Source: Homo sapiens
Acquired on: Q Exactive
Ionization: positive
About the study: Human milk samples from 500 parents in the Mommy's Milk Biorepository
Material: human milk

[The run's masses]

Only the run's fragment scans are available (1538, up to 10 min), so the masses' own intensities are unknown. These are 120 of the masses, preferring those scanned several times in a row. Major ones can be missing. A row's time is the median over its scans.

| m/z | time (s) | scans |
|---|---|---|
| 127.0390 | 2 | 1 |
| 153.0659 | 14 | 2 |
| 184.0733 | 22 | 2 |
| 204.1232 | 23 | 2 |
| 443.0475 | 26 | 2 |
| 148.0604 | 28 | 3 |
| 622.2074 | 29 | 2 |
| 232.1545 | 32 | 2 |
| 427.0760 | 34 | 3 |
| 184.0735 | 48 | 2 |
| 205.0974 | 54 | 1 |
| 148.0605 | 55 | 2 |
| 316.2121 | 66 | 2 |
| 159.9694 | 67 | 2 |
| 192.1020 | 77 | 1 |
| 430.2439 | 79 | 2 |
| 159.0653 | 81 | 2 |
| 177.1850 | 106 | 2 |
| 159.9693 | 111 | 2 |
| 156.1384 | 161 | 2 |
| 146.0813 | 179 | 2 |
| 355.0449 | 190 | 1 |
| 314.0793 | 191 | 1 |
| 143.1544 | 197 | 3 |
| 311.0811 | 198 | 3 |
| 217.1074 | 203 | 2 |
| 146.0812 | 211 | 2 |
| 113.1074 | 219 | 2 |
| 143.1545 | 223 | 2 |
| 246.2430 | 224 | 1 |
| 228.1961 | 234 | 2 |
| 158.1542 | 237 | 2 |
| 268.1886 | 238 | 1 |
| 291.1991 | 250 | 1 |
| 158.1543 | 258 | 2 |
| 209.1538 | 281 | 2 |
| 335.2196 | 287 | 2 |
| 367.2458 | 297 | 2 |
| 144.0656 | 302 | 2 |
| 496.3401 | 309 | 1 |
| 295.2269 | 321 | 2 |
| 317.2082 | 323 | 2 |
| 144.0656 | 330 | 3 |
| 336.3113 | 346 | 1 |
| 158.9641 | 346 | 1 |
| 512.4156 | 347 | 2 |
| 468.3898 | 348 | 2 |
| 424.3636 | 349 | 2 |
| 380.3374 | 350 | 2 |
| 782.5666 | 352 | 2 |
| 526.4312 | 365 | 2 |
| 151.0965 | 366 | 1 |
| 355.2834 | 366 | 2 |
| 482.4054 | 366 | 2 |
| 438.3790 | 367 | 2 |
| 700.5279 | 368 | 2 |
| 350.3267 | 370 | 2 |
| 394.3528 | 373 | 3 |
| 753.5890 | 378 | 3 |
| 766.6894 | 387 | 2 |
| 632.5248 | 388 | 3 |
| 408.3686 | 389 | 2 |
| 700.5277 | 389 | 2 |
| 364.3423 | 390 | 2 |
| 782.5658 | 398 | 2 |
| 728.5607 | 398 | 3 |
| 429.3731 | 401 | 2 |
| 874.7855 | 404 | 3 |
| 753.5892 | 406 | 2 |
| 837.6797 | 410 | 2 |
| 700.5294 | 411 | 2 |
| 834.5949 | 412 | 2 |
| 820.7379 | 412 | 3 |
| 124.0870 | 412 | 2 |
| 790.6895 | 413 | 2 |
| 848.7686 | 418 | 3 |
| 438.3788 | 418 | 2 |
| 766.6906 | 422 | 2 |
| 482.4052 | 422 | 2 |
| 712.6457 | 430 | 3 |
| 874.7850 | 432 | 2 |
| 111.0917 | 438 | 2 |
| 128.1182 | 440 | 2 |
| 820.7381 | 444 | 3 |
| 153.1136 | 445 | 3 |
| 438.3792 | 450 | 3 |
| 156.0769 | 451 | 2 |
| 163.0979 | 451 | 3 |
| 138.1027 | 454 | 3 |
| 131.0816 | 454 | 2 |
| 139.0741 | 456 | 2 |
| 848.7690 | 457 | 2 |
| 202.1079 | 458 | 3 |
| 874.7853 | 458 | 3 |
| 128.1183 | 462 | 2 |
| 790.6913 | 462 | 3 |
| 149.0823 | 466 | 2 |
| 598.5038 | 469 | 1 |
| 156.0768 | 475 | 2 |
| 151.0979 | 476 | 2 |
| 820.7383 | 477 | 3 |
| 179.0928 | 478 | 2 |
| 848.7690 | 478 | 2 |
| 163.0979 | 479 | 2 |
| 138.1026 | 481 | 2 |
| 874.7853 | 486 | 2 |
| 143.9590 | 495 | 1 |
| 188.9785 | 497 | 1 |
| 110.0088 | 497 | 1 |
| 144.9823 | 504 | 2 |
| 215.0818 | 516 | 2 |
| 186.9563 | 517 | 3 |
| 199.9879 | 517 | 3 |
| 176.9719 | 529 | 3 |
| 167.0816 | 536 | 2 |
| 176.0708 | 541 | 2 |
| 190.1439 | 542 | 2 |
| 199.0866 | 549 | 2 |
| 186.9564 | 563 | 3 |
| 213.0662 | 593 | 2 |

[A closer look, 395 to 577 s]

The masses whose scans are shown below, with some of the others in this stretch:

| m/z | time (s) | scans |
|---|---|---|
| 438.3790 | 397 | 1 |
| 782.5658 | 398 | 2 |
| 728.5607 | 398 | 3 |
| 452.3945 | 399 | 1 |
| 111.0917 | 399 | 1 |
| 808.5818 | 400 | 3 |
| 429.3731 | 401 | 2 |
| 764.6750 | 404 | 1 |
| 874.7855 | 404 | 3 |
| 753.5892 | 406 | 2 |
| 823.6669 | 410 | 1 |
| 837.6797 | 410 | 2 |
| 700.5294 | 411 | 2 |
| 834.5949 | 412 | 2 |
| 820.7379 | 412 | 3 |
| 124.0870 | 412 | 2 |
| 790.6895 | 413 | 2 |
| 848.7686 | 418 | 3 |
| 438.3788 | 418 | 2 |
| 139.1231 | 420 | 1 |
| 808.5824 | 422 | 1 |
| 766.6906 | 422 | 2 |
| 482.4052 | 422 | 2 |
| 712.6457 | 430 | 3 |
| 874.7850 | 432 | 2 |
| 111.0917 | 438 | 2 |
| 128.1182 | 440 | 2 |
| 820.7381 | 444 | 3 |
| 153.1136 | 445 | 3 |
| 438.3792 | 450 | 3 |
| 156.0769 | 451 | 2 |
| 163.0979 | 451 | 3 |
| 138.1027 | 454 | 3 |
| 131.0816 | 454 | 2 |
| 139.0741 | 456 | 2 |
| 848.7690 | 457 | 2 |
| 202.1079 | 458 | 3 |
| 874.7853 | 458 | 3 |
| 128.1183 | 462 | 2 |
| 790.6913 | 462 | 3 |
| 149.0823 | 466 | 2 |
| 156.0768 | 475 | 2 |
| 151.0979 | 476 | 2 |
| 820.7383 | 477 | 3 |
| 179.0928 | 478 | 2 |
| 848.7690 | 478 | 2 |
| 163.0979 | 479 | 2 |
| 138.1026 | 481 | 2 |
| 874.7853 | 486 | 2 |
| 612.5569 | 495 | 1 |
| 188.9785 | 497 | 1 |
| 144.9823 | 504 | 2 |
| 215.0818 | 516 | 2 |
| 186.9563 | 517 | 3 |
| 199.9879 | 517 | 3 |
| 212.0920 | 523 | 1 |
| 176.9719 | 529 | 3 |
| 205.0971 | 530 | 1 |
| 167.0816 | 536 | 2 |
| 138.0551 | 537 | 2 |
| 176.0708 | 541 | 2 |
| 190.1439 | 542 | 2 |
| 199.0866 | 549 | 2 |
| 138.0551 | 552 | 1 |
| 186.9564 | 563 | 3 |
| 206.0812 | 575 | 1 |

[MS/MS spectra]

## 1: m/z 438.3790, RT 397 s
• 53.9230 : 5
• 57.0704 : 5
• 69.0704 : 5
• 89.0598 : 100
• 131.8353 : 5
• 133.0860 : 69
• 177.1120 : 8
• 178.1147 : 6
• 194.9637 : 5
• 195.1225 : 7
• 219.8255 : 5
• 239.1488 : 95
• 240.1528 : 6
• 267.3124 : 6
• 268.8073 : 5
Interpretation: Ion C23H52NO6+, likely [M+NH4]+ of C23H48O6; structure open. Estimated probability 0.89. Likely class: Organooxygen compounds.
Candidates for C23H48O6 [M+NH4]+, with the chance of each: 2-[2-[2-[2-(2-tridecoxyethoxy)ethoxy]ethoxy]ethoxy]ethanol, CCCCCCCCCCCCCOCCOCCOCCOCCOCCO (0.13) | CCCCCCCCCCCC(C)OCCOCCOCCOCCOCCO (in silico) (0.08) | CCCCCCCC(CCCCC)OCCOCCOCCOCCOCCO (0.03) | none of these (0.76)
Assigned peaks: 239.1488 C10H23O6+ | 195.1225 C8H19O5+ | 69.0704 C5H9+ | 57.0704 C4H9+

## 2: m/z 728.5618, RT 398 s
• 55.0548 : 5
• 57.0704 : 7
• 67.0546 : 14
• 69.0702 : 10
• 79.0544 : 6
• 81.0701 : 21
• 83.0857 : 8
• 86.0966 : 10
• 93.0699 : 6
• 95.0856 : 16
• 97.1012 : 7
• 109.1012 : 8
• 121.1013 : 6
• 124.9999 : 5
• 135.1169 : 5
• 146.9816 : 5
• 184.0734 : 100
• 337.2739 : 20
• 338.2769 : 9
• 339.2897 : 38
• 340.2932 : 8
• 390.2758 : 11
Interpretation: The ion is C41H79NO7P+. Estimated probability 0.94. Likely class: Glycerophospholipids. A better scan would help confirm this.
Assigned peaks: 390.2758 C24H38O4+• | 339.2897 C21H39O3+ | 337.2739 C21H37O3+ | 184.0734 C5H15NO4P+ | 135.1169 C10H15+ | 124.9999 C2H6O4P+ | 121.1013 C9H13+ | 109.1012 C8H13+ | 97.1012 C7H13+ | 95.0856 C7H11+ | 93.0699 C7H9+ | 86.0966 C5H12N+ | 83.0857 C6H11+ | 81.0701 C6H9+ | 79.0544 C6H7+ | 69.0702 C5H9+ | 67.0546 C5H7+ | 57.0704 C4H9+ | 55.0548 C4H7+

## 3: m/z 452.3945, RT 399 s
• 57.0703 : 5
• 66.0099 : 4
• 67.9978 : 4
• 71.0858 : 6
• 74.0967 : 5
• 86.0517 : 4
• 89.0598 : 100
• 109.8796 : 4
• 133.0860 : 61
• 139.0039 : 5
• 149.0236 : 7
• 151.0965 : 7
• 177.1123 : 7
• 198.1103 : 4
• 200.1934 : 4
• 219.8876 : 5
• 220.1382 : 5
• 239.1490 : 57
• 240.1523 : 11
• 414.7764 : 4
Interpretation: Likely CCCCCCCCCCCCCCOCCOCCOCCOCCOCCO or a close isomer (C24H50O6, [M+NH4]+). Estimated probability 0.73. Likely class: Organooxygen compounds.
Assigned peaks: 239.1490 C10H23O6+ | 151.0965 C6H15O4+ | 71.0858 C5H11+ | 57.0703 C4H9+

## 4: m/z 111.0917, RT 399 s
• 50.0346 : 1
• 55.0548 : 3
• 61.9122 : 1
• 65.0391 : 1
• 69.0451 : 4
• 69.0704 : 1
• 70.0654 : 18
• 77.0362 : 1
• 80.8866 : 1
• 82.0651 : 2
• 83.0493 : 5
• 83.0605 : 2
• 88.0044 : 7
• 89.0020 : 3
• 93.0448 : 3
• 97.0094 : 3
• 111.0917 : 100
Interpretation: The ion is C6H11N2+. A better scan would help confirm this. Estimated probability 0.93.
Assigned peaks: 111.0917 precursor | 83.0605 C4H7N2+ (C2H4 lost) | 82.0651 C5H8N+ (CH3N lost) | 70.0654 C4H8N+ (C2H3N lost) | 69.0704 C5H9+ (CH2N2 lost) | 69.0451 C3H5N2+ (C3H6 lost) | 65.0391 C5H5+ (CH6N2 lost) | 55.0548 C4H7+ (C2H4N2 lost)

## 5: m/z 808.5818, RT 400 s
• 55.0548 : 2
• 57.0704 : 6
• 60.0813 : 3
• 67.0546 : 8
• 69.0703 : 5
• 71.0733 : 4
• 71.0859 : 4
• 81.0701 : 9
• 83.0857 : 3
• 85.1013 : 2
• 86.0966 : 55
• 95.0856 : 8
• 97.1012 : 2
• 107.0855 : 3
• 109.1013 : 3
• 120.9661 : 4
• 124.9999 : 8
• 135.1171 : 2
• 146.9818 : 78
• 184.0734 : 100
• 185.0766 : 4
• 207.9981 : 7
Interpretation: Tentative composition C44H84NNaO8P+. Estimated probability 0.52. Likely class: Glycerophospholipids.
Assigned peaks: 207.9981 C3H8NNaO6P+ | 146.9818 C2H5NaO4P+ | 95.0856 C7H11+ | 86.0966 C5H12N+ | 81.0701 C6H9+ | 69.0703 C5H9+ | 67.0546 C5H7+ | 57.0704 C4H9+

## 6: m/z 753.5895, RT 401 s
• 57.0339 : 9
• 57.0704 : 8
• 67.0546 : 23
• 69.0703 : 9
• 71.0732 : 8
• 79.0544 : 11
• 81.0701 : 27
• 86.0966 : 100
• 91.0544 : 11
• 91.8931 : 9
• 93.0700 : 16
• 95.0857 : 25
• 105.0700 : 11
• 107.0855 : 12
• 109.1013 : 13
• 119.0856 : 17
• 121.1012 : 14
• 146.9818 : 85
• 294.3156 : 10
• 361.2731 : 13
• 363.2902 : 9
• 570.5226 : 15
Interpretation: Likely the lipid SM 36:1;O2 (C41H83N2O6P, [M+Na]+). A better scan would help confirm this. Estimated probability 0.83.
Assigned peaks: 570.5226 C36H69NNaO2+ | 361.2731 C23H37O3+ | 294.3156 C20H40N+ | 146.9818 C2H5NaO4P+ | 121.1012 C9H13+ | 119.0856 C9H11+ | 109.1013 C8H13+ | 107.0855 C8H11+ | 105.0700 C8H9+ | 95.0857 C7H11+ | 93.0700 C7H9+ | 91.0544 C7H7+ | 86.0966 C5H12N+ | 81.0701 C6H9+ | 79.0544 C6H7+ | 69.0703 C5H9+ | 67.0546 C5H7+ | 57.0704 C4H9+ | 57.0339 C3H5O+

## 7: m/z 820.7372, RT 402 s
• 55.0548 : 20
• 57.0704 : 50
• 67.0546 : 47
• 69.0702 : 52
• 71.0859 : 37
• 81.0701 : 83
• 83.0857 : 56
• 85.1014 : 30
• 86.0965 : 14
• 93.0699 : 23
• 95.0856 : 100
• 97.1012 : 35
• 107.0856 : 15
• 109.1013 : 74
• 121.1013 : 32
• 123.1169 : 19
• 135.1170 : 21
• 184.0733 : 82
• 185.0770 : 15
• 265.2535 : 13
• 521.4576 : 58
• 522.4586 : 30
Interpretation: Small ions: 135.1170 C10H15+, 123.1169 C9H15+, 121.1013 C9H13+, 109.1013 C8H13+, 107.0856 C8H11+, 97.1012 C7H13+, 95.0856 C7H11+, 93.0699 C7H9+, 86.0965 C5H12N+, 85.1014 C6H13+, 83.0857 C6H11+, 81.0701 C6H9+, 71.0859 C5H11+, 69.0702 C5H9+, 67.0546 C5H7+. Formula: undetermined. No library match.

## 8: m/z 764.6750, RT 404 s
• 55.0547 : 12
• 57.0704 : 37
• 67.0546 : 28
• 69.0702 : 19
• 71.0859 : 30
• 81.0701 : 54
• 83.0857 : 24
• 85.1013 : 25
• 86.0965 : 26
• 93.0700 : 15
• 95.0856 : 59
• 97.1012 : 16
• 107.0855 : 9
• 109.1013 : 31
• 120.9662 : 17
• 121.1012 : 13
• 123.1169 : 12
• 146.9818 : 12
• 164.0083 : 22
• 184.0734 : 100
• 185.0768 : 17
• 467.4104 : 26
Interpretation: Small ions: 123.1169 C9H15+, 121.1012 C9H13+, 109.1013 C8H13+, 107.0855 C8H11+, 97.1012 C7H13+, 95.0856 C7H11+, 93.0700 C7H9+, 86.0965 C5H12N+, 85.1013 C6H13+, 83.0857 C6H11+, 81.0701 C6H9+, 71.0859 C5H11+, 69.0702 C5H9+, 67.0546 C5H7+, 57.0704 C4H9+, 55.0547 C4H7+. Formula: undetermined. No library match.

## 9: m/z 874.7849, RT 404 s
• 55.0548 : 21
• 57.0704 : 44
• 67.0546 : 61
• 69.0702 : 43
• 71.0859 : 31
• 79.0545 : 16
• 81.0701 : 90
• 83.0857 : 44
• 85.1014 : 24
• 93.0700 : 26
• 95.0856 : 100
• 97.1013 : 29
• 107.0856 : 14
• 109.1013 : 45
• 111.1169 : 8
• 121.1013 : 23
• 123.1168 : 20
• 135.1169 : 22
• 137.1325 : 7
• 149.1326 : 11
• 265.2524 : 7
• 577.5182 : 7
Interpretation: Tentative composition C55H104NO6+.
Assigned peaks: 577.5182 C37H69O4+ | 265.2524 C18H33O+ | 149.1326 C11H17+ | 137.1325 C10H17+ | 135.1169 C10H15+ | 123.1168 C9H15+ | 121.1013 C9H13+ | 111.1169 C8H15+ | 109.1013 C8H13+ | 107.0856 C8H11+ | 97.1013 C7H13+ | 95.0856 C7H11+ | 93.0700 C7H9+ | 85.1014 C6H13+ | 83.0857 C6H11+ | 81.0701 C6H9+ | 79.0545 C6H7+ | 71.0859 C5H11+ | 69.0702 C5H9+ | 67.0546 C5H7+ | 57.0704 C4H9+ | 55.0548 C4H7+

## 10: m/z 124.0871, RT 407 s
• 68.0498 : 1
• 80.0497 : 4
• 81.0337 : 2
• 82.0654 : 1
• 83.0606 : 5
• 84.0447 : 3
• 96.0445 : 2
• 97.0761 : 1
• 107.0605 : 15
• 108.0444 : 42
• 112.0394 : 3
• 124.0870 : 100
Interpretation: Ion C6H10N3+, likely [M+H]+ of C6H9N3; structure open.

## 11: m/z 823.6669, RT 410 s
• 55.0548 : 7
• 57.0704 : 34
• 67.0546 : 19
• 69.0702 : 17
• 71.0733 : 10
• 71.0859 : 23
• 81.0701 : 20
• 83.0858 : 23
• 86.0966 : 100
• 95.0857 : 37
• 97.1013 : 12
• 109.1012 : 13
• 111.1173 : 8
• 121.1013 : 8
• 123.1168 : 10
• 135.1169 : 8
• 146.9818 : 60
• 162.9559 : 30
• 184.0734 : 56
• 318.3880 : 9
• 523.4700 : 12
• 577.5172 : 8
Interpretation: A weak lead: SM 41:1;O2, C46H93N2O6P, [M+Na]+. This spectrum alone may not be enough to confirm it. Estimated probability 0.56.
Assigned peaks: 146.9818 C2H5NaO4P+ | 135.1169 C10H15+ | 123.1168 C9H15+ | 121.1013 C9H13+ | 111.1173 C8H15+ | 109.1012 C8H13+ | 97.1013 C7H13+ | 95.0857 C7H11+ | 86.0966 C5H12N+ | 83.0858 C6H11+ | 81.0701 C6H9+ | 71.0859 C5H11+ | 69.0702 C5H9+ | 67.0546 C5H7+ | 57.0704 C4H9+ | 55.0548 C4H7+

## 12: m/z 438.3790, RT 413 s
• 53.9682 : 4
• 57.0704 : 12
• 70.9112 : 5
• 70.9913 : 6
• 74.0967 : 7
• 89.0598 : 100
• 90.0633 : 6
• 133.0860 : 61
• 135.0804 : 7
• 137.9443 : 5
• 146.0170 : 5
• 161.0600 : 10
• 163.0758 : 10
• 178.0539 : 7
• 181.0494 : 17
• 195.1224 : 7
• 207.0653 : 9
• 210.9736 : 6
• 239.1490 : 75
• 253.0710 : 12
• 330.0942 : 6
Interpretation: Ion C23H52NO6+, likely [M+NH4]+ of C23H48O6; structure open. Estimated probability 0.80. Likely class: Organooxygen compounds.
Candidates for C23H48O6 [M+NH4]+, with the chance of each: 2-[2-[2-[2-(2-tridecoxyethoxy)ethoxy]ethoxy]ethoxy]ethanol, CCCCCCCCCCCCCOCCOCCOCCOCCOCCO (0.10) | CCCCCCCCCCCC(C)OCCOCCOCCOCCOCCO (in silico) (0.07) | none of these (0.83)
Assigned peaks: 239.1490 C10H23O6+ | 195.1224 C8H19O5+ | 135.0804 C9H11O+ | 57.0704 C4H9+

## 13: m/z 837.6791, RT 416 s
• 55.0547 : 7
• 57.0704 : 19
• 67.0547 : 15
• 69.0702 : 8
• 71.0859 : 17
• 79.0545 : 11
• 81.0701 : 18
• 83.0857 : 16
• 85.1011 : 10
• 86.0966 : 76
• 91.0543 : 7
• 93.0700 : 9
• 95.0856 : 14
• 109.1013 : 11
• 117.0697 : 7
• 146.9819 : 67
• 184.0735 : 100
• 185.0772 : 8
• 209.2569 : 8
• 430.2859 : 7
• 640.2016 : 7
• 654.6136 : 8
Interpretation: Small ions: 117.0697 C9H9+, 109.1013 C8H13+, 95.0856 C7H11+, 93.0700 C7H9+, 91.0543 C7H7+, 86.0966 C5H12N+, 85.1011 C6H13+, 83.0857 C6H11+, 81.0701 C6H9+, 79.0545 C6H7+, 71.0859 C5H11+, 69.0702 C5H9+, 67.0547 C5H7+, 57.0704 C4H9+, 55.0547 C4H7+. Formula: undetermined. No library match.

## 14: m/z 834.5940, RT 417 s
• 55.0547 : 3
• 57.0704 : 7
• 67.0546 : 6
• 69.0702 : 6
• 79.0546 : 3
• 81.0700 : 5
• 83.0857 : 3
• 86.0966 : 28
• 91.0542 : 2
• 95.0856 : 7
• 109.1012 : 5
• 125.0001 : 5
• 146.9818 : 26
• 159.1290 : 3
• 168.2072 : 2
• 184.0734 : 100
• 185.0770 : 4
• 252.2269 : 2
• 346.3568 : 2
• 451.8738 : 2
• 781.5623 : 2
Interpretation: Small ions: 109.1012 C8H13+, 95.0856 C7H11+, 86.0966 C5H12N+, 69.0702 C5H9+, 67.0546 C5H7+, 57.0704 C4H9+. Formula: undetermined. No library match.

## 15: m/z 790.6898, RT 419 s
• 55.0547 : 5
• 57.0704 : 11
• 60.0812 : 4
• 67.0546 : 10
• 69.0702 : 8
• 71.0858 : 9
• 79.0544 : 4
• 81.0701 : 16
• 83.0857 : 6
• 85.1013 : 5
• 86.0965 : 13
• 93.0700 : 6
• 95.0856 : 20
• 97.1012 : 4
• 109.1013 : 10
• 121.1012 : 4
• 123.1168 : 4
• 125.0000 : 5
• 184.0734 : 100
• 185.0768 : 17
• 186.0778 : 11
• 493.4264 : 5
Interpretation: Small ions: 109.1013 C8H13+, 95.0856 C7H11+, 93.0700 C7H9+, 86.0965 C5H12N+, 83.0857 C6H11+, 81.0701 C6H9+, 71.0858 C5H11+, 69.0702 C5H9+, 67.0546 C5H7+, 57.0704 C4H9+. Formula: undetermined. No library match.

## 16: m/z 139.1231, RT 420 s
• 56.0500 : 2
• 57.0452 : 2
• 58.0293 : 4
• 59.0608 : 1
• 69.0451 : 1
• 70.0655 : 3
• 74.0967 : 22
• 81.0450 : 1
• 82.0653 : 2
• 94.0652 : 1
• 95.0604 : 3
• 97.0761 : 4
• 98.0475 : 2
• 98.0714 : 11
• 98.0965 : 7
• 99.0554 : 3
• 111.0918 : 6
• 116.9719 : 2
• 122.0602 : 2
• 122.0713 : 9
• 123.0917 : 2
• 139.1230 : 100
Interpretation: Tentative composition C8H15N2+. Estimated probability 0.87.
Assigned peaks: 139.1230 precursor | 123.0917 C7H11N2+ (CH4 lost) | 111.0918 C6H11N2+ (C2H4 lost) | 98.0965 C6H12N+ (C2H3N lost) | 97.0761 C5H9N2+ (C3H6 lost) | 95.0604 C5H7N2+ (C3H8 lost) | 94.0652 C6H8N+ (C2H7N lost) | 82.0653 C5H8N+ (C3H7N lost) | 81.0450 C4H5N2+ (C4H10 lost) | 74.0967 C4H12N+ (C4H3N lost) | 70.0655 C4H8N+ (C4H7N lost) | 69.0451 C3H5N2+ (C5H10 lost) | 59.0608 C2H7N2+ (C6H8 lost) | 57.0452 C2H5N2+ (C6H10 lost) | 56.0500 C3H6N+ (C5H9N lost)

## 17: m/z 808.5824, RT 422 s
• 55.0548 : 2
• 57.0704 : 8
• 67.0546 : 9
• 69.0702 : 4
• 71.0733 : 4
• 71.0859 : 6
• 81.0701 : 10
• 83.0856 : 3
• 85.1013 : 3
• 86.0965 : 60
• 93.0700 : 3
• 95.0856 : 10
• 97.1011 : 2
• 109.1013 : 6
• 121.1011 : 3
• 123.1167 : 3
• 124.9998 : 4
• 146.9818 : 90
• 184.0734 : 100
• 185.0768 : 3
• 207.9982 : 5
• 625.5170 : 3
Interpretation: Tentative composition C44H84NNaO8P+. Estimated probability 0.52.
Assigned peaks: 207.9982 C3H8NNaO6P+ | 146.9818 C2H5NaO4P+ | 109.1013 C8H13+ | 95.0856 C7H11+ | 86.0965 C5H12N+ | 81.0701 C6H9+ | 71.0859 C5H11+ | 69.0702 C5H9+ | 67.0546 C5H7+ | 57.0704 C4H9+

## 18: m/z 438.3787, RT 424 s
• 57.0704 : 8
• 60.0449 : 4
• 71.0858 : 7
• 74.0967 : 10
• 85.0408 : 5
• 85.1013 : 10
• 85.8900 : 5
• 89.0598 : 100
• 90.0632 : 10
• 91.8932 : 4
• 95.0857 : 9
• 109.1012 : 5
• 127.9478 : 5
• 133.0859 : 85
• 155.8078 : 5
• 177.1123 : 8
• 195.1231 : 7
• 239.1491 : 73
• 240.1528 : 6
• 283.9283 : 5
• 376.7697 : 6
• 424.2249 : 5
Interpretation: Ion C23H52NO6+, likely [M+NH4]+ of C23H48O6; structure open. Estimated probability 0.87. Likely class: Organooxygen compounds.
Candidates for C23H48O6 [M+NH4]+, with the chance of each: 2-[2-[2-[2-(2-tridecoxyethoxy)ethoxy]ethoxy]ethoxy]ethanol, CCCCCCCCCCCCCOCCOCCOCCOCCOCCO (0.13) | CCCCCCCCCCCC(C)OCCOCCOCCOCCOCCO (in silico) (0.08) | CCCCCCCC(CCCCC)OCCOCCOCCOCCOCCO (0.03) | none of these (0.76)
Assigned peaks: 239.1491 C10H23O6+ | 195.1231 C8H19O5+ | 109.1012 C8H13+ | 95.0857 C7H11+ | 85.1013 C6H13+ | 71.0858 C5H11+ | 57.0704 C4H9+

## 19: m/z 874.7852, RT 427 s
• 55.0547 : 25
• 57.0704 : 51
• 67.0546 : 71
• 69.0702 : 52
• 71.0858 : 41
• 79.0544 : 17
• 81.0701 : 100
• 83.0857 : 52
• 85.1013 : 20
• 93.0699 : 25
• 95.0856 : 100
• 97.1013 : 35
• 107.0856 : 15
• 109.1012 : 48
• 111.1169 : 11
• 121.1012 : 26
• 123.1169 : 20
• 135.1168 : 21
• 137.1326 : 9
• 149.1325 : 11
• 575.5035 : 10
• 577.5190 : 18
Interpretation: Tentative composition C55H104NO6+.
Assigned peaks: 577.5190 C37H69O4+ | 575.5035 C37H67O4+ | 149.1325 C11H17+ | 137.1326 C10H17+ | 135.1168 C10H15+ | 123.1169 C9H15+ | 121.1012 C9H13+ | 111.1169 C8H15+ | 109.1012 C8H13+ | 107.0856 C8H11+ | 97.1013 C7H13+ | 95.0856 C7H11+ | 93.0699 C7H9+ | 85.1013 C6H13+ | 83.0857 C6H11+ | 81.0701 C6H9+ | 79.0544 C6H7+ | 71.0858 C5H11+ | 69.0702 C5H9+ | 67.0546 C5H7+ | 57.0704 C4H9+ | 55.0547 C4H7+

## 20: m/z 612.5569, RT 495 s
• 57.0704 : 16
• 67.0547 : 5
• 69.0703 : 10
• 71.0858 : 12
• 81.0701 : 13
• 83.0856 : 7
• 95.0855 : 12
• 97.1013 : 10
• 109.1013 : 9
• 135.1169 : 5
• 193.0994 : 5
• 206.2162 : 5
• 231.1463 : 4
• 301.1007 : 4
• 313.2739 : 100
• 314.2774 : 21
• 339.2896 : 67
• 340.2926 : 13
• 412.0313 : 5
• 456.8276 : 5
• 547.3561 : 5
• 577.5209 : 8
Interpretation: [M+NH4]+ of DG 16:0_18:1, C37H70O5 (rule-based lipid annotation). Chain lengths come from the fragments; sn-positions and double-bond positions are open.
Assigned peaks: 577.5209 C37H69O4+ (H2O + NH3 lost) | 339.2896 C21H39O3+ | 313.2739 C19H37O3+ | 135.1169 C10H15+ | 109.1013 C8H13+ | 97.1013 C7H13+ | 95.0855 C7H11+ | 83.0856 C6H11+ | 81.0701 C6H9+ | 71.0858 C5H11+ | 69.0703 C5H9+ | 67.0547 C5H7+ | 57.0704 C4H9+

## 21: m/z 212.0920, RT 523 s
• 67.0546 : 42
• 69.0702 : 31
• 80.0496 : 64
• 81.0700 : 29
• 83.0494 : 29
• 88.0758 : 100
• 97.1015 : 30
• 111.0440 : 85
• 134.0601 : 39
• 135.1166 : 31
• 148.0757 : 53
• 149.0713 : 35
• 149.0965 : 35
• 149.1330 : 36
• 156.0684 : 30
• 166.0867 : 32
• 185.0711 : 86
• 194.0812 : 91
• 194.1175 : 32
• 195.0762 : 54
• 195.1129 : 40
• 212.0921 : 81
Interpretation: The ion is C10H14NO4+. Estimated probability 0.99.
Assigned peaks: 212.0921 precursor | 194.0812 C10H12NO3+ (H2O lost) | 166.0867 C9H12NO2+ (CH2O2 lost) | 148.0757 C9H10NO+ (CH2O2 + H2O lost) | 134.0601 C8H8NO+ (C2H6O3 lost) | 111.0440 C6H7O2+ | 97.1015 C7H13+ | 88.0758 C4H10NO+ | 83.0494 C5H7O+ | 81.0700 C6H9+ | 80.0496 C5H6N+ | 69.0702 C5H9+ | 67.0546 C5H7+

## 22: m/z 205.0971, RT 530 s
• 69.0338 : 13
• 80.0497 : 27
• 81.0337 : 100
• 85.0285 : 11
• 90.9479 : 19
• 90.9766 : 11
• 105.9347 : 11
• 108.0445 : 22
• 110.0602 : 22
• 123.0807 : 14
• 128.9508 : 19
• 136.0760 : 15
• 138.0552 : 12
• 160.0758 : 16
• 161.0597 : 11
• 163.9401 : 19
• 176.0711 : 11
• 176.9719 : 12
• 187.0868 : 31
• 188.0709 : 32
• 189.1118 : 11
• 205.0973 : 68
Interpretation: The ion is C11H13N2O2+. Estimated probability 0.95.
Assigned peaks: 205.0973 precursor | 188.0709 C11H10NO2+ (NH3 lost) | 187.0868 C11H11N2O+ (H2O lost) | 176.0711 C10H10NO2+ (CH3N lost) | 161.0597 C10H9O2+ (CH4N2 lost) | 160.0758 C10H10NO+ (CH3NO lost) | 138.0552 C7H8NO2+ (C4H5N lost) | 136.0760 C8H10NO+ (C3H3NO lost) | 123.0807 C8H11O+ (C3H2N2O lost) | 110.0602 C6H8NO+ (C5H5NO lost) | 108.0445 C6H6NO+ (C5H7NO lost) | 85.0285 C4H5O2+ | 81.0337 C5H5O+ | 80.0497 C5H6N+ | 69.0338 C4H5O+

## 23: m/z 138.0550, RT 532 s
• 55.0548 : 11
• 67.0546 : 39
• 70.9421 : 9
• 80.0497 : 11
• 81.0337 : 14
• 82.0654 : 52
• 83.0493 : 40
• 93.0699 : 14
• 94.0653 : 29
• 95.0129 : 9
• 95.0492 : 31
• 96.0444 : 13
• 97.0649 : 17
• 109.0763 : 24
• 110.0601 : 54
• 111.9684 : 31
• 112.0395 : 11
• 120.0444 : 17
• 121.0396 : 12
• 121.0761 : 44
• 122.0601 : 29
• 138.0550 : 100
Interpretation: The ion is C7H8NO2+. Estimated probability 0.99.
Assigned peaks: 138.0550 precursor | 120.0444 C7H6NO+ (H2O lost) | 112.0395 C5H6NO2+ (C2H2 lost) | 110.0601 C6H8NO+ (CO lost) | 96.0444 C5H6NO+ (C2H2O lost) | 95.0492 C6H7O+ (HNCO lost) | 95.0129 C5H3O2+ (C2H5N lost) | 94.0653 C6H8N+ (CO2 lost) | 83.0493 C5H7O+ (C2HNO lost) | 82.0654 C5H8N+ (C2O2 lost) | 81.0337 C5H5O+ (C2H3NO lost) | 80.0497 C5H6N+ (C2H2O2 lost) | 67.0546 C5H7+ (C2HNO2 lost) | 55.0548 C4H7+ (C3HNO2 lost)

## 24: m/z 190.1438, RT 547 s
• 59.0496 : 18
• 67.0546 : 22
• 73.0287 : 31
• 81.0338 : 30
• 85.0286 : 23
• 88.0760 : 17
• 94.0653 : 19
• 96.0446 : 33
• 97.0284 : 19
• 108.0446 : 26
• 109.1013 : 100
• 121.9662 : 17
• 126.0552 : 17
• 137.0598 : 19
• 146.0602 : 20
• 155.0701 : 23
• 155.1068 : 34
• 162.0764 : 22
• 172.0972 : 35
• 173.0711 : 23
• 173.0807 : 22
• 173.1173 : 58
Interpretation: The ion is C9H20NO3+. Estimated probability 0.99.
Assigned peaks: 173.1173 C9H17O3+ (NH3 lost) | 155.1068 C9H15O2+ (H2O + NH3 lost) | 109.1013 C8H13+ | 97.0284 C5H5O2+ | 85.0286 C4H5O2+ | 81.0338 C5H5O+ | 73.0287 C3H5O2+ | 67.0546 C5H7+ | 59.0496 C3H7O+

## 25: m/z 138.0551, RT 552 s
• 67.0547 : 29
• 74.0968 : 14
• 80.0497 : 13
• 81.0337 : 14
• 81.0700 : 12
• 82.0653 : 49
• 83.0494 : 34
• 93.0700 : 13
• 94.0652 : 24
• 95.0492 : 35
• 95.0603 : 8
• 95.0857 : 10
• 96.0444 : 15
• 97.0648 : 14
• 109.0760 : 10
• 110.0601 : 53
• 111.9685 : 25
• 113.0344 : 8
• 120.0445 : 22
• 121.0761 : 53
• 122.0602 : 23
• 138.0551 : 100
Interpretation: The ion is C7H8NO2+. Estimated probability 0.99.
Assigned peaks: 138.0551 precursor | 120.0445 C7H6NO+ (H2O lost) | 110.0601 C6H8NO+ (CO lost) | 96.0444 C5H6NO+ (C2H2O lost) | 95.0492 C6H7O+ (HNCO lost) | 94.0652 C6H8N+ (CO2 lost) | 83.0494 C5H7O+ (C2HNO lost) | 82.0653 C5H8N+ (C2O2 lost) | 81.0337 C5H5O+ (C2H3NO lost) | 80.0497 C5H6N+ (C2H2O2 lost) | 67.0547 C5H7+ (C2HNO2 lost)

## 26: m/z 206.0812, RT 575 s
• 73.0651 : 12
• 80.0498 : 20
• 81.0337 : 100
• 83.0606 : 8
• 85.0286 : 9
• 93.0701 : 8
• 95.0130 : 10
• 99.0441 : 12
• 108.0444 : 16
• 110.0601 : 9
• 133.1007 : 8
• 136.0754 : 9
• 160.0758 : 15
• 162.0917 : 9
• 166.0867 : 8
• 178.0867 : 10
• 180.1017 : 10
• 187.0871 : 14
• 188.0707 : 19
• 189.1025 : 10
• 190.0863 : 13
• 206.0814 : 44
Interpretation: The ion is C11H12NO3+. Estimated probability 1.00.
Assigned peaks: 206.0814 precursor | 188.0707 C11H10NO2+ (H2O lost) | 178.0867 C10H12NO2+ (CO lost) | 162.0917 C10H12NO+ (CO2 lost) | 160.0758 C10H10NO+ (CH2O2 lost) | 136.0754 C8H10NO+ (C3H2O2 lost) | 110.0601 C6H8NO+ (C5H4O2 lost) | 108.0444 C6H6NO+ (C5H6O2 lost) | 99.0441 C5H7O2+ | 95.0130 C5H3O2+ | 93.0701 C7H9+ | 85.0286 C4H5O2+ | 81.0337 C5H5O+ | 80.0498 C5H6N+

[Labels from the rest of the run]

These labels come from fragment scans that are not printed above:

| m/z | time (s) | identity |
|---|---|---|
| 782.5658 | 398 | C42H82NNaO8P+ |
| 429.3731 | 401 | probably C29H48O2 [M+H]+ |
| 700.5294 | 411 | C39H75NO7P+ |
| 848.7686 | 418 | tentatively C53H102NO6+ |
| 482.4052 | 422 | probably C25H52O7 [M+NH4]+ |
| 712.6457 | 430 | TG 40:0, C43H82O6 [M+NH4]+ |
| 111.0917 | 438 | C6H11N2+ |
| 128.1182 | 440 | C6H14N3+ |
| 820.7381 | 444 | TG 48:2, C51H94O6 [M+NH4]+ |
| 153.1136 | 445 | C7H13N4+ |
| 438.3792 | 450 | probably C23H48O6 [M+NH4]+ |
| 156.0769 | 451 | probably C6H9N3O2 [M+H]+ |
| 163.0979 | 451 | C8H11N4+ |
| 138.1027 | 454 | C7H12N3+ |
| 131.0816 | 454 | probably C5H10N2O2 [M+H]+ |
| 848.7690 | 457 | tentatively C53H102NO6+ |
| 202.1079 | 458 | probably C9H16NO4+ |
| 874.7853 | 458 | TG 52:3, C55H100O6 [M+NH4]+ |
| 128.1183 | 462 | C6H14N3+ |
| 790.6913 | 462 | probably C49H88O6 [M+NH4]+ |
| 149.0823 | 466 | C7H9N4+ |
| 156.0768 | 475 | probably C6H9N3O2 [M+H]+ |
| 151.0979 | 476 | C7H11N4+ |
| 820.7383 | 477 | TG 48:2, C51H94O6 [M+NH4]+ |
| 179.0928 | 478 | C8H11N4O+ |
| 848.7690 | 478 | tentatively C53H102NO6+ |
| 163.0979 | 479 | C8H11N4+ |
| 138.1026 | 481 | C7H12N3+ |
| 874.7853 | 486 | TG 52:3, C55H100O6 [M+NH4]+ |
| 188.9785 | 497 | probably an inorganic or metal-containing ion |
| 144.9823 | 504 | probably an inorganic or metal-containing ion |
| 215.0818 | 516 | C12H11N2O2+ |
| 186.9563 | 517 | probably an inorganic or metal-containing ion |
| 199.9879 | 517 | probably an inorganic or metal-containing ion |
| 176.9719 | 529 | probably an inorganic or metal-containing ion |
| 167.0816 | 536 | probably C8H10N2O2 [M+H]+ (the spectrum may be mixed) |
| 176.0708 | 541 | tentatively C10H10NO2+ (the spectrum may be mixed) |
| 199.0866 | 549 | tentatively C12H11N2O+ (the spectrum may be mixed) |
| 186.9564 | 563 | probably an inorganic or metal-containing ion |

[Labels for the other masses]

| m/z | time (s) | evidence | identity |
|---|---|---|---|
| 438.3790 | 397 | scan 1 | probably C23H48O6 [M+NH4]+ |
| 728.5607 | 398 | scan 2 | probably C41H79NO7P+ |
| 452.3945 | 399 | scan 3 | likely CCCCCCCCCCCCCCOCCOCCOCCOCCOCCO or an isomer, C24H50O6 [M+NH4]+, usually a lab contaminant |
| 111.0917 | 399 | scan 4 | probably C6H11N2+ |
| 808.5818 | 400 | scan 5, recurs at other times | tentatively C44H84NNaO8P+ (perhaps background, or a peak's tail) |
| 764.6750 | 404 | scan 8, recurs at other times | unlabelled (perhaps background, or a peak's tail) |
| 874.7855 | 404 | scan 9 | tentatively C55H104NO6+ |
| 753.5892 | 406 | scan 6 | likely SM 36:1;O2, C41H83N2O6P [M+Na]+ |
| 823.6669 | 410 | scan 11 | tentatively SM 41:1;O2, C46H93N2O6P [M+Na]+ |
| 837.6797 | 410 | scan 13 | unlabelled |
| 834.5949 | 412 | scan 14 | unlabelled |
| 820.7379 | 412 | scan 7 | unlabelled |
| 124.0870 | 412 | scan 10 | probably C6H9N3 [M+H]+ |
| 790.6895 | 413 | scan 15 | unlabelled |
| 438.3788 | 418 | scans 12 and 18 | probably C23H48O6 [M+NH4]+ |
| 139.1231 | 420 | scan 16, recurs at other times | tentatively C8H15N2+ (perhaps background, or a peak's tail) |
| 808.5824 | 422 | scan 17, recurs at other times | tentatively C44H84NNaO8P+ (perhaps background, or a peak's tail) |
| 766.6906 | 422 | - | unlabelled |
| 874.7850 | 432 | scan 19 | tentatively C55H104NO6+ |
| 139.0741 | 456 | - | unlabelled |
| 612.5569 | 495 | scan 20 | DG 16:0_18:1, C37H70O5 [M+NH4]+ |
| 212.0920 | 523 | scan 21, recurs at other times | C10H14NO4+ (perhaps background, or a peak's tail) |
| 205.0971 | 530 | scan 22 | C11H13N2O2+ |
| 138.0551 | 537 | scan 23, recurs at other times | C7H8NO2+ (perhaps background, or a peak's tail) |
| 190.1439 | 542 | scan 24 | C9H20NO3+ |
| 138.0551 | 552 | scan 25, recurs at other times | C7H8NO2+ (perhaps background, or a peak's tail) |
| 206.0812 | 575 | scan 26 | C11H12NO3+ |